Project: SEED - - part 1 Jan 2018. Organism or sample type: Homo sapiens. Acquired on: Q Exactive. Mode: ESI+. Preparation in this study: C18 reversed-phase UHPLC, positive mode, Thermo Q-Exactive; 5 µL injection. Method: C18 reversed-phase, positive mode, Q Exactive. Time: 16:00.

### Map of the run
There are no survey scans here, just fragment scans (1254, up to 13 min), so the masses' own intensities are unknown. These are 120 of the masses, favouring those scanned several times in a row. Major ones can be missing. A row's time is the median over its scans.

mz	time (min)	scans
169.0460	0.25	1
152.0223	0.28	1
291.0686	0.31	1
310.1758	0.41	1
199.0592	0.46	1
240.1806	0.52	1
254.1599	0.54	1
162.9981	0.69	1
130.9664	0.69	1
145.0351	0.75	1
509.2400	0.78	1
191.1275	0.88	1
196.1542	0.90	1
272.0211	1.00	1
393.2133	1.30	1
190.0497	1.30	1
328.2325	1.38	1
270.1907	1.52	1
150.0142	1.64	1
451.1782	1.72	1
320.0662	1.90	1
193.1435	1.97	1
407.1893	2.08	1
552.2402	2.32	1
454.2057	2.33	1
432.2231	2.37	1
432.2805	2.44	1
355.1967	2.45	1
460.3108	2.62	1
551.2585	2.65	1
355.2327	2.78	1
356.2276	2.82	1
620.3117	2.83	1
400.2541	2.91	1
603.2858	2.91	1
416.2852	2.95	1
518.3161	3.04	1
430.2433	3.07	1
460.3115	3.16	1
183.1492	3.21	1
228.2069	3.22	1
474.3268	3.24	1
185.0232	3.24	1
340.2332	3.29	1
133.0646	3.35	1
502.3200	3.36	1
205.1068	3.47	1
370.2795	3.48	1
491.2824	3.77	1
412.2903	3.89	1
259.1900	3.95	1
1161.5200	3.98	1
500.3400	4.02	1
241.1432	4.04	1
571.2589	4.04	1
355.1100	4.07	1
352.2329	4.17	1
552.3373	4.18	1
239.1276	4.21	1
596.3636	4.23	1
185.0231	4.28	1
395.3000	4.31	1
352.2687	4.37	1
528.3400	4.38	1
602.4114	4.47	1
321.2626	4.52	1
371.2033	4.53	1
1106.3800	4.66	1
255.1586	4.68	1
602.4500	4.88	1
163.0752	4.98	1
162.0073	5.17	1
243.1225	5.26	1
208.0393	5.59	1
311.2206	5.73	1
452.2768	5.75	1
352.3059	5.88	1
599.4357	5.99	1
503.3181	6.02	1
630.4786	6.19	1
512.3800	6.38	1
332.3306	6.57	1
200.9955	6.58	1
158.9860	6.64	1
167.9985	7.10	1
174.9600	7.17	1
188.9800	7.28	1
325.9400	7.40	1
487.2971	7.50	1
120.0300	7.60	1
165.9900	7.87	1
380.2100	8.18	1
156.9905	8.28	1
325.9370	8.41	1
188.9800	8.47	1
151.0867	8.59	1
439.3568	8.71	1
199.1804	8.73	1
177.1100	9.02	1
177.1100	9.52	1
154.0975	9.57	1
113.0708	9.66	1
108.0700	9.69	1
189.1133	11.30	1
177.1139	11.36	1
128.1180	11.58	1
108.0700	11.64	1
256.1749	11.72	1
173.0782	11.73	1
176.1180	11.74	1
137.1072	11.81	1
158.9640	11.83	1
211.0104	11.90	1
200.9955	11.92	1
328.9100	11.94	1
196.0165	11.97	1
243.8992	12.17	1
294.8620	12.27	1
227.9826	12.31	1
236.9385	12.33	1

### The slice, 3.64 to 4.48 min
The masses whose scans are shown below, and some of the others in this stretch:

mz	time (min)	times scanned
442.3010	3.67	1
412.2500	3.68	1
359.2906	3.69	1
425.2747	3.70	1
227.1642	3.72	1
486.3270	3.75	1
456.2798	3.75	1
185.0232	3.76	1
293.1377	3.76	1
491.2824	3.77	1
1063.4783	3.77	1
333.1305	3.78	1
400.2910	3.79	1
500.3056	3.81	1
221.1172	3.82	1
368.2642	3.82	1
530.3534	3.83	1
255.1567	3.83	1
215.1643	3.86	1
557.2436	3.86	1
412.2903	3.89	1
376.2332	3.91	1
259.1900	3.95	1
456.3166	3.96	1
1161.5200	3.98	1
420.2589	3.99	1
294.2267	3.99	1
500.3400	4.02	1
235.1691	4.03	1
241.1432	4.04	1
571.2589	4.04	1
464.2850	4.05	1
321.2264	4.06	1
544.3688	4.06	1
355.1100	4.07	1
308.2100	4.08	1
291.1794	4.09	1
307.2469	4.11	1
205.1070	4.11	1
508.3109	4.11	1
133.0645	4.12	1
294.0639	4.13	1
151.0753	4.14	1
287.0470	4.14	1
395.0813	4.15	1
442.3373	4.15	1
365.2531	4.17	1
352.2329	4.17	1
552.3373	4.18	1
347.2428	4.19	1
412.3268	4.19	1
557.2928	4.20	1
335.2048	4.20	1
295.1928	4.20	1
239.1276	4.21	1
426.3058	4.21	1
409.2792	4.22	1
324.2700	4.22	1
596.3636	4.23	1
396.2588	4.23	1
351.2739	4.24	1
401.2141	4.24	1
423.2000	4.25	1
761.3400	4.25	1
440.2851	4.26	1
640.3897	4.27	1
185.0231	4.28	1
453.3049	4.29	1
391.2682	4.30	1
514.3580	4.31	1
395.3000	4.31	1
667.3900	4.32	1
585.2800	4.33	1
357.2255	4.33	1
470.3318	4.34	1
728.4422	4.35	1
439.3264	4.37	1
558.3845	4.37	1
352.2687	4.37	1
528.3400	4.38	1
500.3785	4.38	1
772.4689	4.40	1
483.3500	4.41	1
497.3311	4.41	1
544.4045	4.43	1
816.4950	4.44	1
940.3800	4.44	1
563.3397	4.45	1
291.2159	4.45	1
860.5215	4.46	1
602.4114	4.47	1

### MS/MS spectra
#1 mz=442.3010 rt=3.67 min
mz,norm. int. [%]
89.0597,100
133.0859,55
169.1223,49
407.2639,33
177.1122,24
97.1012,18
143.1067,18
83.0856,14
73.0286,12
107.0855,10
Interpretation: C20H44NO9+; most likely C20H40O9 as [M+NH4]+. No structure assigned.
Assigned peaks: 73.0286: C3H5O2+; 83.0856: C6H11+; 89.0597: C4H9O2+; 97.1012: C7H13+; 107.0855: C8H11+; 133.0859: C6H13O3+; 143.1067: C8H15O2+; 169.1223: C10H17O2+; 177.1122: C8H17O4+; 407.2639: C20H39O8+ (loss of H2O + NH3)

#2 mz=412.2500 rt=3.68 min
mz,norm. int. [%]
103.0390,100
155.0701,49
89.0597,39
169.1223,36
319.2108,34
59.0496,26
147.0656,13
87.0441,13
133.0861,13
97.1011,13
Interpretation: Small ions: 169.1223 C10H17O2+, 155.0701 C8H11O3+, 133.0861 C6H13O3+, 103.0390 C4H7O3+, 97.1011 C7H13+, 89.0597 C4H9O2+, 87.0441 C4H7O2+, 59.0496 C3H7O+.

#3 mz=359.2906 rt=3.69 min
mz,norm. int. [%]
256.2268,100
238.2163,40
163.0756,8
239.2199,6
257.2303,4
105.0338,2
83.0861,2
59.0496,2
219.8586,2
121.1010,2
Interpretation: Formula candidates: C19H39N2O4+ 0.82. The first would be C19H38N2O4 as [M+H]+. Assuming C19H39N2O4+: assigned product ions: 256.2268 C15H30NO2+, 238.2163 C15H28NO+, 163.0756 C10H11O2+.

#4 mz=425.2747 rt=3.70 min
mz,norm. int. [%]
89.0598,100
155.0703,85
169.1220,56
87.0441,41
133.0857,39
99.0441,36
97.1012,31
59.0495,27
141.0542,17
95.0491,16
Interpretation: Appears at about the same time as scan 1, and the two masses fit one molecule, C20H40O9, as [M+NH4]+ there and [M+H]+ here. The ion is then C20H41O9+.
Assigned peaks: 59.0495: C3H7O+; 87.0441: C4H7O2+; 89.0598: C4H9O2+; 95.0491: C6H7O+; 97.1012: C7H13+; 99.0441: C5H7O2+; 133.0857: C6H13O3+; 141.0542: C7H9O3+; 155.0703: C8H11O3+; 169.1220: C10H17O2+

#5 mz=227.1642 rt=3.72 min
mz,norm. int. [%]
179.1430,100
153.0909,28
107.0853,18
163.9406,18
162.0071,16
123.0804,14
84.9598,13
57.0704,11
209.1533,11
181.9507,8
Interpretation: The ion is C13H23O3+.
Assigned peaks: 57.0704: C4H9+; 107.0853: C8H11+; 123.0804: C8H11O+; 153.0909: C9H13O2+ (loss of C4H10O); 179.1430: C12H19O+ (loss of CH4O2); 209.1533: C13H21O2+ (loss of H2O)

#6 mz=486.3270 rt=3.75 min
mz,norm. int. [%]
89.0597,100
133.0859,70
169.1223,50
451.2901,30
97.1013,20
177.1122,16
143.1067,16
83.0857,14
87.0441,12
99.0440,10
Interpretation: C22H48NO10+; most likely C22H44O10 as [M+NH4]+. No structure assigned.
Assigned peaks: 83.0857: C6H11+; 87.0441: C4H7O2+; 89.0597: C4H9O2+; 97.1013: C7H13+; 99.0440: C5H7O2+; 133.0859: C6H13O3+; 143.1067: C8H15O2+; 169.1223: C10H17O2+; 177.1122: C8H17O4+; 451.2901: C22H43O9+ (loss of H2O + NH3)

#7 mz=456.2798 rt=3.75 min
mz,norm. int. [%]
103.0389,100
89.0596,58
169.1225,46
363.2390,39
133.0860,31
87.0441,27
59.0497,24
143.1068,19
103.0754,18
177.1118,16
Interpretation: C20H42NO10+; most likely C20H38O10 as [M+NH4]+. No structure assigned. Likely class: Carboxylic acids and derivatives.
Assigned peaks: 59.0497: C3H7O+; 87.0441: C4H7O2+; 89.0596: C4H9O2+; 103.0389: C4H7O3+; 103.0754: C5H11O2+; 133.0860: C6H13O3+; 143.1068: C8H15O2+; 169.1225: C10H17O2+; 177.1118: C8H17O4+; 363.2390: C18H35O7+ (loss of C2H7NO3)

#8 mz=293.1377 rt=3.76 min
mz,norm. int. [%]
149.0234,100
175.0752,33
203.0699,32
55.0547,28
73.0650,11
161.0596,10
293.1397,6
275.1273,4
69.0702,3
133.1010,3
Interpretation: The ion is C16H21O5+.
Assigned peaks: 55.0547: C4H7+; 73.0650: C4H9O+; 149.0234: C8H5O3+; 161.0596: C10H9O2+; 175.0752: C11H11O2+; 203.0699: C12H11O3+ (loss of C4H10O2); 293.1397: precursor

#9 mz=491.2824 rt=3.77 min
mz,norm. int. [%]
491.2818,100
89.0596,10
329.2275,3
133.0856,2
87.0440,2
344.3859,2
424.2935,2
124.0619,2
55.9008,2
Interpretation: Appears at about the same time as scan 6, and together they fit one molecule, C22H44O10, as [M+NH4]+ there and [M+Na]+ here. The ion is then C22H44NaO10+.
Assigned peaks: 87.0440: C4H7O2+; 89.0596: C4H9O2+; 133.0856: C6H13O3+; 491.2818: precursor

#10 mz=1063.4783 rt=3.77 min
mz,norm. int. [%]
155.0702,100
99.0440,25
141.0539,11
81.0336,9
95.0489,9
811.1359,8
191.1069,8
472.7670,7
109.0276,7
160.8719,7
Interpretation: Small ions: 155.0702 C8H11O3+, 99.0440 C5H7O2+, 81.0336 C5H5O+.

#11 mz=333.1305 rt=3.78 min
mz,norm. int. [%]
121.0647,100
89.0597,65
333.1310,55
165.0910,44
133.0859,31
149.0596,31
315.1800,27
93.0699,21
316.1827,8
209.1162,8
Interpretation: Small ions: 133.0859 C6H13O3+, 121.0647 C8H9O+, 93.0699 C7H9+, 89.0597 C4H9O2+. Formula candidates: C16H22NaO6+ 0.11.

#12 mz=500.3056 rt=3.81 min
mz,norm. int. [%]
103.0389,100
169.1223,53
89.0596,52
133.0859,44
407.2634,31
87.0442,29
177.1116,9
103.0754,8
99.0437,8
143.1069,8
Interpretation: C22H46NO11+; most likely C22H42O11 as [M+NH4]+. No structure assigned. Likely class: Carboxylic acids and derivatives.
Assigned peaks: 87.0442: C4H7O2+; 89.0596: C4H9O2+; 99.0437: C5H7O2+; 103.0389: C4H7O3+; 103.0754: C5H11O2+; 133.0859: C6H13O3+; 143.1069: C8H15O2+; 169.1223: C10H17O2+; 177.1116: C8H17O4+; 407.2634: C20H39O8+ (loss of C2H7NO3)

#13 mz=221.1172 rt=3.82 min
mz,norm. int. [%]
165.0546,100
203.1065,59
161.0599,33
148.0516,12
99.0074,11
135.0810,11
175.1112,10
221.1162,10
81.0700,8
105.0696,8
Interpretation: The ion is C13H17O3+.
Assigned peaks: 81.0700: C6H9+; 99.0074: C4H3O3+; 105.0696: C8H9+; 135.0810: C9H11O+ (loss of C4H6O2); 148.0516: C9H8O2+•; 161.0599: C10H9O2+ (loss of C3H8O); 165.0546: C9H9O3+ (loss of C4H8); 175.1112: C12H15O+ (loss of CH2O2); 203.1065: C13H15O2+ (loss of H2O); 221.1162: precursor

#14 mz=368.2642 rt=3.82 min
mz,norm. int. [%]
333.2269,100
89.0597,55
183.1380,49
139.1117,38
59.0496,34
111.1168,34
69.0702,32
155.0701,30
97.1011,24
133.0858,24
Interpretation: Tentative composition C17H38NO7+. This spectrum alone may not be enough to confirm it.
Assigned peaks: 59.0496: C3H7O+; 69.0702: C5H9+; 89.0597: C4H9O2+; 97.1011: C7H13+; 111.1168: C8H15+; 133.0858: C6H13O3+; 139.1117: C9H15O+; 155.0701: C8H11O3+; 183.1380: C11H19O2+; 333.2269: C17H33O6+ (loss of H2O + NH3)
Ranked candidates for C17H34O7 [M+NH4]+: CCCCCCOCCOCCOCCOCCOCC(=O)OC 0.39; other 0.61

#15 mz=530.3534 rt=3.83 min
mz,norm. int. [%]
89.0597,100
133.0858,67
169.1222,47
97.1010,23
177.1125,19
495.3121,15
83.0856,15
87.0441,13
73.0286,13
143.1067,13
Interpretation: C24H52NO11+; most likely C24H48O11 as [M+NH4]+. No structure assigned.
Assigned peaks: 73.0286: C3H5O2+; 83.0856: C6H11+; 87.0441: C4H7O2+; 89.0597: C4H9O2+; 97.1010: C7H13+; 133.0858: C6H13O3+; 143.1067: C8H15O2+; 169.1222: C10H17O2+; 177.1125: C8H17O4+

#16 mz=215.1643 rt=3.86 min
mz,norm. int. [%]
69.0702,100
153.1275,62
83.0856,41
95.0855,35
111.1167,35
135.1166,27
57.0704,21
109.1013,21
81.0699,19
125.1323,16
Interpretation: The ion is C12H23O3+.
Assigned peaks: 57.0704: C4H9+; 69.0702: C5H9+; 81.0699: C6H9+; 83.0856: C6H11+; 95.0855: C7H11+; 109.1013: C8H13+; 111.1167: C8H15+; 125.1323: C9H17+ (loss of C3H6O3); 135.1166: C10H15+; 153.1275: C10H17O+ (loss of C2H6O2)

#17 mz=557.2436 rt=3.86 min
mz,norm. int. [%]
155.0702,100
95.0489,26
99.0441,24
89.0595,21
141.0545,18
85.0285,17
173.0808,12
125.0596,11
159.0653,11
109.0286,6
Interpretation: The ion is C23H41O15+.
Assigned peaks: 85.0285: C4H5O2+; 89.0595: C4H9O2+; 95.0489: C6H7O+; 99.0441: C5H7O2+; 109.0286: C6H5O2+; 125.0596: C7H9O2+; 141.0545: C7H9O3+; 155.0702: C8H11O3+; 159.0653: C7H11O4+; 173.0808: C8H13O4+

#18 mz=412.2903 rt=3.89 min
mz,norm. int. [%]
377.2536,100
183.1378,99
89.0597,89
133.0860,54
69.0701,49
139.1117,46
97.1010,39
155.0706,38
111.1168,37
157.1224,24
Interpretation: C19H42NO8+; most likely C19H38O8 as [M+NH4]+. No structure assigned.
Assigned peaks: 69.0701: C5H9+; 89.0597: C4H9O2+; 97.1010: C7H13+; 111.1168: C8H15+; 133.0860: C6H13O3+; 139.1117: C9H15O+; 155.0706: C8H11O3+; 157.1224: C9H17O2+; 183.1378: C11H19O2+; 377.2536: C19H37O7+ (loss of H2O + NH3)

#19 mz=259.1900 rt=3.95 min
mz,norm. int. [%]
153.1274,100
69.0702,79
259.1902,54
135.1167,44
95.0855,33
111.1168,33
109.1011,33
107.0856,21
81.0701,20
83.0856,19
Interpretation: Tentative composition C14H27O4+.
Assigned peaks: 69.0702: C5H9+; 81.0701: C6H9+; 83.0856: C6H11+; 95.0855: C7H11+; 107.0856: C8H11+; 109.1011: C8H13+; 111.1168: C8H15+; 135.1167: C10H15+; 153.1274: C10H17O+; 259.1902: precursor

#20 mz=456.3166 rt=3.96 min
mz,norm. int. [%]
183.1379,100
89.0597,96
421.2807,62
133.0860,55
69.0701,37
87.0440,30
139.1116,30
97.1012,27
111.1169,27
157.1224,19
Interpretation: C21H46NO9+; most likely C21H42O9 as [M+NH4]+. No structure assigned.
Assigned peaks: 69.0701: C5H9+; 87.0440: C4H7O2+; 89.0597: C4H9O2+; 97.1012: C7H13+; 111.1169: C8H15+; 133.0860: C6H13O3+; 139.1116: C9H15O+; 157.1224: C9H17O2+; 183.1379: C11H19O2+; 421.2807: C21H41O8+ (loss of H2O + NH3)
Ranked candidates for C21H42O9 [M+NH4]+: O=C(CCCCCCCCO)OCCOCCOCCOCCOCCOCCO (in silico) 0.07; O=C(O)CCCCCCCCOCCOCCOCCOCCOCCOCCO (in silico) 0.03; other 0.90

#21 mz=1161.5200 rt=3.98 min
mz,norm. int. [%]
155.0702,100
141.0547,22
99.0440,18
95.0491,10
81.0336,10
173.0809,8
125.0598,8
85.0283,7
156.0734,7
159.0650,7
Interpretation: Small ions: 155.0702 C8H11O3+, 141.0547 C7H9O3+, 125.0598 C7H9O2+, 99.0440 C5H7O2+, 95.0491 C6H7O+, 85.0283 C4H5O2+, 81.0336 C5H5O+.

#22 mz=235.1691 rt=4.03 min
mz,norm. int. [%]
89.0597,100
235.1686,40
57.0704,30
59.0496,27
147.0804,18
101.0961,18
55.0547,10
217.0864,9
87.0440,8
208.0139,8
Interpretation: C15H23O2+; most likely C15H22O2 as [M+H]+. No structure assigned.
Assigned peaks: 55.0547: C4H7+; 57.0704: C4H9+; 59.0496: C3H7O+; 87.0440: C4H7O2+; 101.0961: C6H13O+; 147.0804: C10H11O+ (loss of C5H12O); 235.1686: precursor

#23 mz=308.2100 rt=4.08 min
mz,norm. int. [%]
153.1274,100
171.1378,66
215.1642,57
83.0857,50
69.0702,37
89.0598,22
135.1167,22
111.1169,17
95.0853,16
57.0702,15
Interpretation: Small ions: 171.1378 C10H19O2+, 135.1167 C10H15+, 111.1169 C8H15+, 95.0853 C7H11+, 89.0598 C4H9O2+, 83.0857 C6H11+, 69.0702 C5H9+, 57.0702 C4H9+.

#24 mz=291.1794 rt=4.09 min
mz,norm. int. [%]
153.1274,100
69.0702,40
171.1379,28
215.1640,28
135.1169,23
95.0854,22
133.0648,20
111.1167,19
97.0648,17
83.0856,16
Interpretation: C14H27O6+; most likely C14H26O6 as [M+H]+. No structure assigned.
Assigned peaks: 69.0702: C5H9+; 83.0856: C6H11+; 95.0854: C7H11+; 97.0648: C6H9O+; 111.1167: C8H15+; 133.0648: C9H9O+; 135.1169: C10H15+; 153.1274: C10H17O+; 171.1379: C10H19O2+; 215.1640: C12H23O3+ (loss of C2H4O3)

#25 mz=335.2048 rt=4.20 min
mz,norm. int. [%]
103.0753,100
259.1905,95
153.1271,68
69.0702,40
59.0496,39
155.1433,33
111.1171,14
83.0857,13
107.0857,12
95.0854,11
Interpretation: Tentative composition C16H31O7+.
Assigned peaks: 59.0496: C3H7O+; 69.0702: C5H9+; 83.0857: C6H11+; 95.0854: C7H11+; 103.0753: C5H11O2+; 107.0857: C8H11+; 111.1171: C8H15+; 153.1271: C10H17O+; 155.1433: C10H19O+; 259.1905: C14H27O4+ (loss of C2H4O3)

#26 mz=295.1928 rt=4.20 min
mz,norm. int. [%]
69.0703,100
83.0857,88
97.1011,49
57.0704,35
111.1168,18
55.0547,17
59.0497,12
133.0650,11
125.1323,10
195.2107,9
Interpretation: Formula candidates: C14H31O4S+ 0.65. The first would be C14H30O4S as [M+H]+. Assuming C14H31O4S+: peaks explained: 195.2107 C14H27+, 125.1323 C9H17+, 111.1168 C8H15+, 97.1011 C7H13+, 83.0857 C6H11+, 69.0703 C5H9+, 59.0497 C3H7O+, 57.0704 C4H9+, 55.0547 C4H7+.

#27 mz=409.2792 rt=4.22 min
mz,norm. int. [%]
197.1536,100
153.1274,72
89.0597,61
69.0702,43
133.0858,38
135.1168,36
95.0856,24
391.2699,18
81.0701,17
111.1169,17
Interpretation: Tentatively CCCCCCCC(=O)OCCOCCOCCOCCOCCOCCO or a related isomer (C20H40O8, [M+H]+). Likely class: Fatty Acyls.
Assigned peaks: 69.0702: C5H9+; 81.0701: C6H9+; 89.0597: C4H9O2+; 95.0856: C7H11+; 111.1169: C8H15+; 133.0858: C6H13O3+; 135.1168: C10H15+; 153.1274: C10H17O+; 197.1536: C12H21O2+; 391.2699: C20H39O7+ (loss of H2O)

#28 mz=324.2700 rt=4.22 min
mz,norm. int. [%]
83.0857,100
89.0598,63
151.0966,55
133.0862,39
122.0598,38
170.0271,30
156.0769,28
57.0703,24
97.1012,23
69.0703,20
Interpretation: Small ions: 122.0598 C7H8NO+, 97.1012 C7H13+, 89.0598 C4H9O2+, 83.0857 C6H11+, 69.0703 C5H9+, 57.0703 C4H9+.

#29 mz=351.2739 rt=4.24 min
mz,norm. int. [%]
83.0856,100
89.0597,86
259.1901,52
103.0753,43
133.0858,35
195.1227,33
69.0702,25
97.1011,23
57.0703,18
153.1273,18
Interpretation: C18H39O6+; most likely C18H38O6 as [M+H]+. No structure assigned. Likely class: Organooxygen compounds.
Assigned peaks: 57.0703: C4H9+; 69.0702: C5H9+; 83.0856: C6H11+; 89.0597: C4H9O2+; 97.1011: C7H13+; 103.0753: C5H11O2+; 133.0858: C6H13O3+; 153.1273: C10H17O+; 195.1227: C8H19O5+
Ranked candidates for C18H38O6 [M+H]+: OCCCCCCCCCCOCCOCCOCCOCCO (in silico) 0.16; 1-[2-[2-[2-(2-hydroxyethoxy)ethoxy]ethoxy]ethoxy]decan-2-ol, CCCCCCCCC(O)COCCOCCOCCOCCO 0.03; other 0.81

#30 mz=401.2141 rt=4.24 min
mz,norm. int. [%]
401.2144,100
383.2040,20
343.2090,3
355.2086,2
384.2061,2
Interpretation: C18H34NaO8+; most likely C18H34O8 as [M+Na]+. No structure assigned. Another ion of the same compound would help confirm this.
Assigned peaks: 343.2090: C16H32NaO6+ (loss of C2H2O2); 355.2086: C17H32NaO6+ (loss of CH2O2); 383.2040: C18H32NaO7+ (loss of H2O); 401.2144: precursor

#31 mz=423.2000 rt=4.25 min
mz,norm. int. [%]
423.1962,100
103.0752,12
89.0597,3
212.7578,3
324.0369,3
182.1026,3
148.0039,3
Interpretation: Small ions: 103.0752 C5H11O2+, 89.0597 C4H9O2+.

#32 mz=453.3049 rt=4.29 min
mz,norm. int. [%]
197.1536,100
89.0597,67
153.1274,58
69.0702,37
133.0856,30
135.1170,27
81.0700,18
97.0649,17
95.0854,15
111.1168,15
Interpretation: C22H45O9+; most likely C22H44O9 as [M+H]+. No structure assigned. Likely class: Fatty Acyls.
Assigned peaks: 69.0702: C5H9+; 81.0700: C6H9+; 89.0597: C4H9O2+; 95.0854: C7H11+; 97.0649: C6H9O+; 111.1168: C8H15+; 133.0856: C6H13O3+; 135.1170: C10H15+; 153.1274: C10H17O+; 197.1536: C12H21O2+

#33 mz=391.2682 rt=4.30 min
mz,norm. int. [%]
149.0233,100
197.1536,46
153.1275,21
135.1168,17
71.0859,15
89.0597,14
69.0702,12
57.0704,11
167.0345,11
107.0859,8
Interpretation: Comes out with scan 27, and the two masses fit one molecule, C20H40O8, as [M+H]+ there and [M+H-H2O]+ here. That would make the ion C20H39O7+.
Assigned peaks: 57.0704: C4H9+; 69.0702: C5H9+; 71.0859: C5H11+; 89.0597: C4H9O2+; 107.0859: C8H11+; 135.1168: C10H15+; 149.0233: C8H5O3+; 153.1275: C10H17O+; 167.0345: C8H7O4+; 197.1536: C12H21O2+

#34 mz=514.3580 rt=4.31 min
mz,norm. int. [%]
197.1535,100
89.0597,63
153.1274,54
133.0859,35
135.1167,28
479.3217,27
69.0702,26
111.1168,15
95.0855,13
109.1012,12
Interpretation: C24H52NO10+; most likely C24H48O10 as [M+NH4]+. No structure assigned.
Assigned peaks: 69.0702: C5H9+; 89.0597: C4H9O2+; 95.0855: C7H11+; 109.1012: C8H13+; 111.1168: C8H15+; 133.0859: C6H13O3+; 135.1167: C10H15+; 153.1274: C10H17O+; 197.1535: C12H21O2+; 479.3217: C24H47O9+ (loss of H2O + NH3)
Ranked candidates for C24H48O10 [M+NH4]+: O=C(CCCCCCCCCO)OCCOCCOCCOCCOCCOCCOCCO (in silico) 0.12; other 0.88

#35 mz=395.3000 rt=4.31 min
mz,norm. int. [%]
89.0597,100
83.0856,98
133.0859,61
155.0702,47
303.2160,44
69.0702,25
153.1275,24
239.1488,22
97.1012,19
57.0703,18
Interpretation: C20H43O7+; most likely C20H42O7 as [M+H]+. No structure assigned. Likely class: Organooxygen compounds.
Assigned peaks: 57.0703: C4H9+; 69.0702: C5H9+; 83.0856: C6H11+; 89.0597: C4H9O2+; 97.1012: C7H13+; 133.0859: C6H13O3+; 153.1275: C10H17O+; 155.0702: C8H11O3+; 239.1488: C10H23O6+
Ranked candidates for C20H42O7 [M+H]+: OCCCCCCCCCCOCCOCCOCCOCCOCCO (in silico) 0.16; CCCCCCCCC(O)COCCOCCOCCOCCOCCO 0.04; other 0.80

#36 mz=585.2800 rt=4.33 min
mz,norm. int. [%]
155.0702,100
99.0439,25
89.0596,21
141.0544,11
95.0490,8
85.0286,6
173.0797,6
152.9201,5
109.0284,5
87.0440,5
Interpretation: Small ions: 155.0702 C8H11O3+, 141.0544 C7H9O3+, 99.0439 C5H7O2+, 95.0490 C6H7O+, 89.0596 C4H9O2+, 85.0286 C4H5O2+.

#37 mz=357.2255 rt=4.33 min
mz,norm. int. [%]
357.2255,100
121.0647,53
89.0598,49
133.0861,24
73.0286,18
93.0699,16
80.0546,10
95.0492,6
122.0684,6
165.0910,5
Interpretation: C17H34NaO6+; most likely C17H34O6 as [M+Na]+. No structure assigned. Another ion of the same compound would help confirm this.
Assigned peaks: 73.0286: C3H5O2+; 89.0598: C4H9O2+; 93.0699: C7H9+; 95.0492: C6H7O+; 121.0647: C8H9O+; 133.0861: C6H13O3+; 165.0910: C10H13O2+; 357.2255: precursor

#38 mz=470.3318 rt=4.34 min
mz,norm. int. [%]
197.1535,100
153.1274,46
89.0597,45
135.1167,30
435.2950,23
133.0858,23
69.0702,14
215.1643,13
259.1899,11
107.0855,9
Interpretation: Appears at about the same time as scan 32, and together they fit one molecule, C22H44O9, as [M+H]+ there and [M+NH4]+ here. The ion is then C22H48NO9+.
Assigned peaks: 69.0702: C5H9+; 89.0597: C4H9O2+; 107.0855: C8H11+; 133.0858: C6H13O3+; 135.1167: C10H15+; 153.1274: C10H17O+; 197.1535: C12H21O2+; 215.1643: C12H23O3+; 435.2950: C22H43O8+ (loss of H2O + NH3)
Ranked candidates for C22H44O9 [M+NH4]+: O=C(CCCCCCCCCO)OCCOCCOCCOCCOCCOCCO (in silico) 0.12; other 0.88

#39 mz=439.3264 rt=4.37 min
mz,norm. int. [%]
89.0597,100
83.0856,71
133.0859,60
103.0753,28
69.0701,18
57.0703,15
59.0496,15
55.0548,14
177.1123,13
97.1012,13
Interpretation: C22H47O8+; most likely C22H46O8 as [M+H]+. No structure assigned. Likely class: Organooxygen compounds.
Assigned peaks: 55.0548: C4H7+; 57.0703: C4H9+; 59.0496: C3H7O+; 69.0701: C5H9+; 83.0856: C6H11+; 89.0597: C4H9O2+; 97.1012: C7H13+; 103.0753: C5H11O2+; 133.0859: C6H13O3+; 177.1123: C8H17O4+
Ranked candidates for C22H46O8 [M+H]+: OCCCCCCCCCCOCCOCCOCCOCCOCCOCCO (in silico) 0.09; CCCCCCCCC(O)COCCOCCOCCOCCOCCOCCO 0.09; other 0.82

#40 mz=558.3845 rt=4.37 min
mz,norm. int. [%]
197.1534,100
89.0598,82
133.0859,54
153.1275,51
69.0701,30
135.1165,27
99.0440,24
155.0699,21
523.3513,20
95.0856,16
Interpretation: C26H56NO11+; most likely C26H52O11 as [M+NH4]+. No structure assigned.
Assigned peaks: 69.0701: C5H9+; 89.0598: C4H9O2+; 95.0856: C7H11+; 99.0440: C5H7O2+; 133.0859: C6H13O3+; 135.1165: C10H15+; 153.1275: C10H17O+; 155.0699: C8H11O3+; 197.1534: C12H21O2+
Ranked candidates for C26H52O11 [M+NH4]+: O=C(CCCCCCCCCO)OCCOCCOCCOCCOCCOCCOCCOCCO (in silico) 0.14; other 0.86

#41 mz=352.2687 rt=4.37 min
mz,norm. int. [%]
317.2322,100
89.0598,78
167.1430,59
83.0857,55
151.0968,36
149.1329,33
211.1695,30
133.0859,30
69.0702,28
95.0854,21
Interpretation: C17H38NO6+; most likely C17H34O6 as [M+NH4]+. No structure assigned. Likely class: Fatty Acyls.
Assigned peaks: 69.0702: C5H9+; 83.0857: C6H11+; 89.0598: C4H9O2+; 95.0854: C7H11+; 133.0859: C6H13O3+; 149.1329: C11H17+; 151.0968: C6H15O4+; 167.1430: C11H19O+; 317.2322: C17H33O5+ (loss of H2O + NH3)
Ranked candidates for C17H34O6 [M+NH4]+: O=C(CCCCCCCCCCO)OCCOCCOCCO (in silico) 0.12; other 0.88

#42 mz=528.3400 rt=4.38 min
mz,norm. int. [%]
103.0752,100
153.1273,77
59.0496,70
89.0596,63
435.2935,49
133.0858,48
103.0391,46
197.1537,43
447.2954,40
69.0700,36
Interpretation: C24H50NO11+; most likely C24H46O11 as [M+NH4]+. No structure assigned.
Assigned peaks: 59.0496: C3H7O+; 69.0700: C5H9+; 89.0596: C4H9O2+; 103.0391: C4H7O3+; 103.0752: C5H11O2+; 133.0858: C6H13O3+; 153.1273: C10H17O+; 197.1537: C12H21O2+; 435.2935: C22H43O8+ (loss of C2H7NO3); 447.2954: C23H43O8+

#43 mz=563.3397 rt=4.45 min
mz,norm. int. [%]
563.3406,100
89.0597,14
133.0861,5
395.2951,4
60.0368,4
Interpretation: Comes out with scan 40, and together they fit one molecule, C26H52O11, as [M+NH4]+ there and [M+Na]+ here. Likely CCCCCCCCOCCOCCOCCOCCOCCOCCOCCOCCOCC(=O)O (C26H52O11, [M+Na]+).
Assigned peaks: 89.0597: C4H9O2+; 133.0861: C6H13O3+; 563.3406: precursor
Ranked candidates for C26H52O11 [M+Na]+: CCCCCCCCOCCOCCOCCOCCOCCOCCOCCOCCOCC(=O)O 0.71; other 0.29

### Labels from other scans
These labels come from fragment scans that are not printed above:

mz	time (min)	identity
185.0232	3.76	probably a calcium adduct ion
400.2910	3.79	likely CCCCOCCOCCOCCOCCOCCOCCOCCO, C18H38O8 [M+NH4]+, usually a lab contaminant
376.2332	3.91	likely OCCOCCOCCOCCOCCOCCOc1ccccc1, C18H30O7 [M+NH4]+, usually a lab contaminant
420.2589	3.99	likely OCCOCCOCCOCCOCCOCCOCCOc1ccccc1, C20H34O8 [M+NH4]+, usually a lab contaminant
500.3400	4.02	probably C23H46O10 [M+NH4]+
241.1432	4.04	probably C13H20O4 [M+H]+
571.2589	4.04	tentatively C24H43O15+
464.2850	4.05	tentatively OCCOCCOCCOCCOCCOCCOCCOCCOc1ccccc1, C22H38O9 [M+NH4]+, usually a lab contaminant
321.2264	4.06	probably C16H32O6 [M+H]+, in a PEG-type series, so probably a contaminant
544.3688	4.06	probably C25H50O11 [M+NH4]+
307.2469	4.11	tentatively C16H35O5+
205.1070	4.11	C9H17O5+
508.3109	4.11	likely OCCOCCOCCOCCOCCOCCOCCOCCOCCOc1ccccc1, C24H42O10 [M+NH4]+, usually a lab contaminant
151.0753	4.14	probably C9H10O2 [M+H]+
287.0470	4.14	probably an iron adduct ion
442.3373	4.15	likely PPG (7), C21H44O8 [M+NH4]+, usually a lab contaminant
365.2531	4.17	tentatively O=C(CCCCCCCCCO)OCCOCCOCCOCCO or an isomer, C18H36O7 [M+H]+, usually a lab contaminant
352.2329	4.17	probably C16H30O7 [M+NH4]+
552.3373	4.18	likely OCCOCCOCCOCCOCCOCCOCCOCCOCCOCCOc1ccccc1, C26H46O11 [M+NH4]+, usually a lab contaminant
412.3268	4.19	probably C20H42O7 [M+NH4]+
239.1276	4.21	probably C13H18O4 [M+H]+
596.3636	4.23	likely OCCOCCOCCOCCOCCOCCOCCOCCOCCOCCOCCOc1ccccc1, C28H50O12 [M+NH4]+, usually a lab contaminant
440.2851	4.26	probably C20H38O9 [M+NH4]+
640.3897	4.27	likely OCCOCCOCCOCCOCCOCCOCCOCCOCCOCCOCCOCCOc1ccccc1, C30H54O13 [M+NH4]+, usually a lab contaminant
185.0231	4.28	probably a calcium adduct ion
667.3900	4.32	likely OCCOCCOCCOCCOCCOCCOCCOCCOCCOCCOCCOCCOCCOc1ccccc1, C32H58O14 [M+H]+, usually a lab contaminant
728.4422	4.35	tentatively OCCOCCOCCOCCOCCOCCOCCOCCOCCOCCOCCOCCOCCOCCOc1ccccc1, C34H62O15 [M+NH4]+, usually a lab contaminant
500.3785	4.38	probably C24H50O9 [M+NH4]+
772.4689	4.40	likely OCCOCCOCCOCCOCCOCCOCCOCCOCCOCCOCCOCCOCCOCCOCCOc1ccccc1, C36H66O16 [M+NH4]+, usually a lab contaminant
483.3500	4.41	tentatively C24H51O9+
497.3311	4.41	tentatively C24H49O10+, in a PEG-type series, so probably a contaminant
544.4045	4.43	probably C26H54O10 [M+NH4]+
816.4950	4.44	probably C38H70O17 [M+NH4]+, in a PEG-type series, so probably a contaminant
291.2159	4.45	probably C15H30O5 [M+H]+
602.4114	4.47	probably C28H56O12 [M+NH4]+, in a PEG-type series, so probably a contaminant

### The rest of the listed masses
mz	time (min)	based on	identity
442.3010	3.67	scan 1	probably C20H40O9 [M+NH4]+, in a PEG-type series, so probably a contaminant
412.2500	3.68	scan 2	no label
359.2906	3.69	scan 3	no label
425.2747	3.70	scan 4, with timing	probably [M+H]+ of the molecule that gives 442.3010 (C20H40O9), in a PEG-type series, so probably a contaminant
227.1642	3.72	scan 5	C13H23O3+
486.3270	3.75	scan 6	probably C22H44O10 [M+NH4]+, in a PEG-type series, so probably a contaminant
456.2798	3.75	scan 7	probably C20H38O10 [M+NH4]+
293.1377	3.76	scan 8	C16H21O5+
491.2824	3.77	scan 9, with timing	probably [M+Na]+ of the molecule that gives 486.3270 (C22H44O10), in a PEG-type series, so probably a contaminant
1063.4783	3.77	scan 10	no label
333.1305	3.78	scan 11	no label
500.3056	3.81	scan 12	probably C22H42O11 [M+NH4]+
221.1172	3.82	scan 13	C13H17O3+
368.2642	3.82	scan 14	tentatively C17H38NO7+
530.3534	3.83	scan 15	probably C24H48O11 [M+NH4]+, in a PEG-type series, so probably a contaminant
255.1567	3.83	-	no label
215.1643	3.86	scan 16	C12H23O3+, in a PEG-type series, so probably a contaminant
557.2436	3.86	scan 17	C23H41O15+
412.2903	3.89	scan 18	probably C19H38O8 [M+NH4]+
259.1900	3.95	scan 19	tentatively C14H27O4+, in a PEG-type series, so probably a contaminant
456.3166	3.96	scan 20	probably C21H42O9 [M+NH4]+
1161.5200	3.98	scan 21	no label
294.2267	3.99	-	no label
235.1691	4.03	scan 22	probably C15H22O2 [M+H]+
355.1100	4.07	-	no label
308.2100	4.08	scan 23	no label
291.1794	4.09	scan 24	probably C14H26O6 [M+H]+
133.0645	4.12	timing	probably [M+H-H2O]+ of the molecule that gives 151.0753 (C9H10O2)
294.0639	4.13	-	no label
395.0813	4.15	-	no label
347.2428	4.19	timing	probably [M+H-H2O]+ of the molecule that gives 365.2531 (tentatively O=C(CCCCCCCCCO)OCCOCCOCCOCCO or an isomer), usually a lab contaminant
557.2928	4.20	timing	probably [M+Na]+ of the molecule that gives 552.3373 (likely OCCOCCOCCOCCOCCOCCOCCOCCOCCOCCOc1ccccc1), usually a lab contaminant
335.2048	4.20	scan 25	tentatively C16H31O7+
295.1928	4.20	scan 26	no label
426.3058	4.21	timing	probably [M+NH4]+ of the molecule that gives 409.2792 (tentatively CCCCCCCC(=O)OCCOCCOCCOCCOCCOCCO or an isomer), usually a lab contaminant
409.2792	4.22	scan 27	tentatively CCCCCCCC(=O)OCCOCCOCCOCCOCCOCCO or an isomer, C20H40O8 [M+H]+, usually a lab contaminant
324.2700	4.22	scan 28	no label
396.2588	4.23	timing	probably [M+NH4]+ of the molecule that gives 401.2141 (C18H34O8)
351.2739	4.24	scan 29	probably C18H38O6 [M+H]+
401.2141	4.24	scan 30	probably C18H34O8 [M+Na]+
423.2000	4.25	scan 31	no label
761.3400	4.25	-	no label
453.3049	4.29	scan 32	probably C22H44O9 [M+H]+, in a PEG-type series, so probably a contaminant
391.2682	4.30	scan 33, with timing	probably [M+H-H2O]+ of the molecule that gives 409.2792 (tentatively CCCCCCCC(=O)OCCOCCOCCOCCOCCOCCO or an isomer), usually a lab contaminant
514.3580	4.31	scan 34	probably C24H48O10 [M+NH4]+, in a PEG-type series, so probably a contaminant
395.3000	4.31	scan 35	probably C20H42O7 [M+H]+
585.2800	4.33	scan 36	no label
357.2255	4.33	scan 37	probably C17H34O6 [M+Na]+
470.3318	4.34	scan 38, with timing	probably [M+NH4]+ of the molecule that gives 453.3049 (C22H44O9), in a PEG-type series, so probably a contaminant
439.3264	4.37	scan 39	probably C22H46O8 [M+H]+
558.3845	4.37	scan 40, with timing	probably [M+NH4]+ of the molecule that gives 563.3397 (likely CCCCCCCCOCCOCCOCCOCCOCCOCCOCCOCCOCC(=O)O), usually a lab contaminant
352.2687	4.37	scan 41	probably C17H34O6 [M+NH4]+
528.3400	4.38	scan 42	probably C24H46O11 [M+NH4]+
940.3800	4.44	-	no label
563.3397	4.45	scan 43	likely CCCCCCCCOCCOCCOCCOCCOCCOCCOCCOCCOCC(=O)O, C26H52O11 [M+Na]+, usually a lab contaminant
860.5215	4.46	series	probably an ethoxylated polymer, one of a series with steps of C2H4O

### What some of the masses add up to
- At 3.67 min, 2 masses probably come from one molecule, C20H40O9, in a PEG-type series, so probably a contaminant: 442.3010 [M+NH4]+ and 425.2747 [M+H]+.
- At 3.75 min, 2 masses probably come from one molecule, C22H44O10, in a PEG-type series, so probably a contaminant: 486.3270 [M+NH4]+ and 491.2824 [M+Na]+.
- At 4.14 min, 2 masses probably come from one molecule, C9H10O2: 151.0753 [M+H]+ and 133.0645 [M+H-H2O]+.
- At 4.17 min, 2 masses probably come from one molecule, tentatively O=C(CCCCCCCCCO)OCCOCCOCCOCCO or an isomer (C18H36O7), usually a lab contaminant: 365.2531 [M+H]+ and 347.2428 [M+H-H2O]+.
- At 4.18 min, 2 masses probably come from one molecule, likely OCCOCCOCCOCCOCCOCCOCCOCCOCCOCCOc1ccccc1 (C26H46O11), usually a lab contaminant: 552.3373 [M+NH4]+ and 557.2928 [M+Na]+.
- At 4.22 min, 3 masses probably come from one molecule, tentatively CCCCCCCC(=O)OCCOCCOCCOCCOCCOCCO or an isomer (C20H40O8), usually a lab contaminant: 409.2792 [M+H]+, 426.3058 [M+NH4]+ and 391.2682 [M+H-H2O]+.
- At 4.24 min, 2 masses probably come from one molecule, C18H34O8: 401.2141 [M+Na]+ and 396.2588 [M+NH4]+.
- At 4.29 min, 2 masses probably come from one molecule, C22H44O9, in a PEG-type series, so probably a contaminant: 453.3049 [M+H]+ and 470.3318 [M+NH4]+.
- At 4.45 min, 2 masses probably come from one molecule, likely CCCCCCCCOCCOCCOCCOCCOCCOCCOCCOCCOCC(=O)O (C26H52O11), usually a lab contaminant: 563.3397 [M+Na]+ and 558.3845 [M+NH4]+.